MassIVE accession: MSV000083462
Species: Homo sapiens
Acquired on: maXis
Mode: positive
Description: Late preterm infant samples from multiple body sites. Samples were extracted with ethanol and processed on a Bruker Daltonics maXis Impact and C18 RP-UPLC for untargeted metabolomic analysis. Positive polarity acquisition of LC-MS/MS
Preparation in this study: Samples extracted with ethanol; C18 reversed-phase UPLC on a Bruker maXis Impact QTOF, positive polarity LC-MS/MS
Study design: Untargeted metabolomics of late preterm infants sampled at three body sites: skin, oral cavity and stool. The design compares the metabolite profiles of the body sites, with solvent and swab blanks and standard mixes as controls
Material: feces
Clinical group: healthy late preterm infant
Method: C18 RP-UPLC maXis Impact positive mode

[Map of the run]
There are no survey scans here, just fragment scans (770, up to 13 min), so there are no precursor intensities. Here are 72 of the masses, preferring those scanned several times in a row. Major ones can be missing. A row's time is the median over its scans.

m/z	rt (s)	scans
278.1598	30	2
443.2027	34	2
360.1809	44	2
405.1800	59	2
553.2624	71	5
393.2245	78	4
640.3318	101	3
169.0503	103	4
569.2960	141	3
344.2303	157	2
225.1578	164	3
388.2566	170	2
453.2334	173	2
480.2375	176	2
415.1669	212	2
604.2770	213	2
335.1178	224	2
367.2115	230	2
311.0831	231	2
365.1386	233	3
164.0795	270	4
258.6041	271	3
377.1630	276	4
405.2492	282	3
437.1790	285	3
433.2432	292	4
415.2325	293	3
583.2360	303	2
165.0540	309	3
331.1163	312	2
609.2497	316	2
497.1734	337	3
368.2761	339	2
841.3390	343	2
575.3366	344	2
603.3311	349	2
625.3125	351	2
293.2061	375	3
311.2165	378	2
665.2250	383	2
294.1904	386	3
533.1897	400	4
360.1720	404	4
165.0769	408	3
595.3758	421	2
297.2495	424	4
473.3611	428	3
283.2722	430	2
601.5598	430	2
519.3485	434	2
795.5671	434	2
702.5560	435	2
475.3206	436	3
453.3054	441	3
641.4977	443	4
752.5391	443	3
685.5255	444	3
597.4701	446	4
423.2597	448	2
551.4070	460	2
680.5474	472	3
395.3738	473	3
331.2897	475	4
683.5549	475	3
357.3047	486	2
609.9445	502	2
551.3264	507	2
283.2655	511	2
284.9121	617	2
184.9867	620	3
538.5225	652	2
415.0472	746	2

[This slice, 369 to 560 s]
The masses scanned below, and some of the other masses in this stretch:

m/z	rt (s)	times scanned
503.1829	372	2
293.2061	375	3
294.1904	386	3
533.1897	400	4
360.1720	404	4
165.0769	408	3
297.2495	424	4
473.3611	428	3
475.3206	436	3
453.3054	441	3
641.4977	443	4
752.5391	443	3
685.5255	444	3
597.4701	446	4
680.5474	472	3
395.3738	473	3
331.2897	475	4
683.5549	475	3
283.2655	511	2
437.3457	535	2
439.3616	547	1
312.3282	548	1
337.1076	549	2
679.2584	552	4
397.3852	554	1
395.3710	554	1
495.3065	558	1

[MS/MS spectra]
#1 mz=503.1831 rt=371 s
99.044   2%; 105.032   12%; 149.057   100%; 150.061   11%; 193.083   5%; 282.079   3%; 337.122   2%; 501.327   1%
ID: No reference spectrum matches. Ranked ion formulas (unconfirmed): C24H33NaO8P+, score 0.13.

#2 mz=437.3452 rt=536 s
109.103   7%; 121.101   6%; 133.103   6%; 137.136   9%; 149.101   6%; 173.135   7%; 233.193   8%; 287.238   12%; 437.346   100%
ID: Tentative composition C30H45O2+. Estimated probability 0.72.

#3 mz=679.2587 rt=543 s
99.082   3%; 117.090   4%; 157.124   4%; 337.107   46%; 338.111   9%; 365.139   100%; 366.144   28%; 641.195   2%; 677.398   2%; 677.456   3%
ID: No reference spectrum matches. Ranked ion formulas (unconfirmed): C40H39O10+, score 0.33.

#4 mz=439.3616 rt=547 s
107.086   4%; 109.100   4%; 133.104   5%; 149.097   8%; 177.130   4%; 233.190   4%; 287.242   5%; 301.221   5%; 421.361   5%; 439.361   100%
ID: Tentative composition C30H47O2+. Estimated probability 0.61.
Candidates for C30H46O2 [M+H]+, with the chance of each:
C=C1CCC2(C)C(=O)CC3(C)C(CCC4C5(C)CCC(=O)C(C)(C)C5CCC43C)C2C1C, p=0.08
CC1(C)CC2=C3OC1C1C4CCC5C6(C)CCC(O)C(C)(C)C6CCC5(C)C4(C)CCC231, p=0.04
C=C(C)C1C(=O)CC2(C)CCC3(C)C(CCC4C5(C)CCC(=O)C(C)(C)C5CCC43C)C12, p=0.03
other, p=0.85

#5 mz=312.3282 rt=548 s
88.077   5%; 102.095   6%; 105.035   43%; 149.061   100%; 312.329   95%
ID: Ion formula C20H42NO+; adduct and structure open. This scan alone may not settle the call.

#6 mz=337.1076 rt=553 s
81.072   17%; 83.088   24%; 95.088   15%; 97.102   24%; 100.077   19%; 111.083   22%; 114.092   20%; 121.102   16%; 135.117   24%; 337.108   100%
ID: Tentative composition C18H18NaO5+. This scan alone may not settle the call.

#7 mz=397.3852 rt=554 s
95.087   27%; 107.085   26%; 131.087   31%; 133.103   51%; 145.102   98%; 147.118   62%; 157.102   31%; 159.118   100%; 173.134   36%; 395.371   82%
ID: Tentative composition C29H49+. This scan alone may not settle the call. Estimated probability 0.83.

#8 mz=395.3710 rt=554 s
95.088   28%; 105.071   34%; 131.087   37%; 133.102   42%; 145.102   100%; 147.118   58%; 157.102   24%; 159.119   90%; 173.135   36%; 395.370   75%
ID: Tentative composition C29H47+. Estimated probability 0.88. Class: Steroids and steroid derivatives.
Candidates, with the chance of each:
Ikshusterol, CCC(CCC(C)C1CCC2C3C(O)C=C4CC(O)CCC4(C)C3CCC12C)C(C)C as [M+H-2H2O]+, p=0.19
Stigmast-4-ene-3,6-diol, CCC(CCC(C)C1CCC2C3CC(O)C4=CC(O)CCC4(C)C3CCC12C)C(C)C as [M+H-2H2O]+, p=0.04
CCC(CCC(C)C1CCC2C3C=CC4=CC=CCC4(C)C3CCC12C)C(C)C as [M+H]+, p=0.04
other, p=0.73

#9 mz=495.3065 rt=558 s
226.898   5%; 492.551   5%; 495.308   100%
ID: Ion formula C29H45NaO3P+; adduct and structure open. Another ion of the same compound would help confirm this.

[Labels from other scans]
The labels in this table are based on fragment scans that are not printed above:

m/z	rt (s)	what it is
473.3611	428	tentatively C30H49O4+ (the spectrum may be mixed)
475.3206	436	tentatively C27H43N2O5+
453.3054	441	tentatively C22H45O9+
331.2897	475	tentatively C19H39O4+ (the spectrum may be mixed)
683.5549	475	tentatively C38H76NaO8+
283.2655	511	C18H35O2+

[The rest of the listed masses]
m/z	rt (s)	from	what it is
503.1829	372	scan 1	unknown
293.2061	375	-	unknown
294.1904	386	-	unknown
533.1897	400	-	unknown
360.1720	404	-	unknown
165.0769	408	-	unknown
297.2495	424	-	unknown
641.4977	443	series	probably a PEG-type polymer or detergent, one of a series with steps of C2H4O
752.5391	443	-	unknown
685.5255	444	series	probably a PEG-type polymer or detergent, one of a series with steps of C2H4O
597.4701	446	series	probably a PEG-type polymer or detergent, one of a series with steps of C2H4O
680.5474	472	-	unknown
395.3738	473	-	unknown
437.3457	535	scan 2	tentatively C30H45O2+
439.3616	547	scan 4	tentatively C30H47O2+
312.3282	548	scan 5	probably C20H42NO+
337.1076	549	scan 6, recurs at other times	tentatively C18H18NaO5+ (perhaps background, or a peak's tail)
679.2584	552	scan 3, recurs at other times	unknown (perhaps background, or a peak's tail)
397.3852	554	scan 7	tentatively C29H49+
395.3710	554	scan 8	tentatively C29H47+
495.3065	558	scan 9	probably C29H45NaO3P+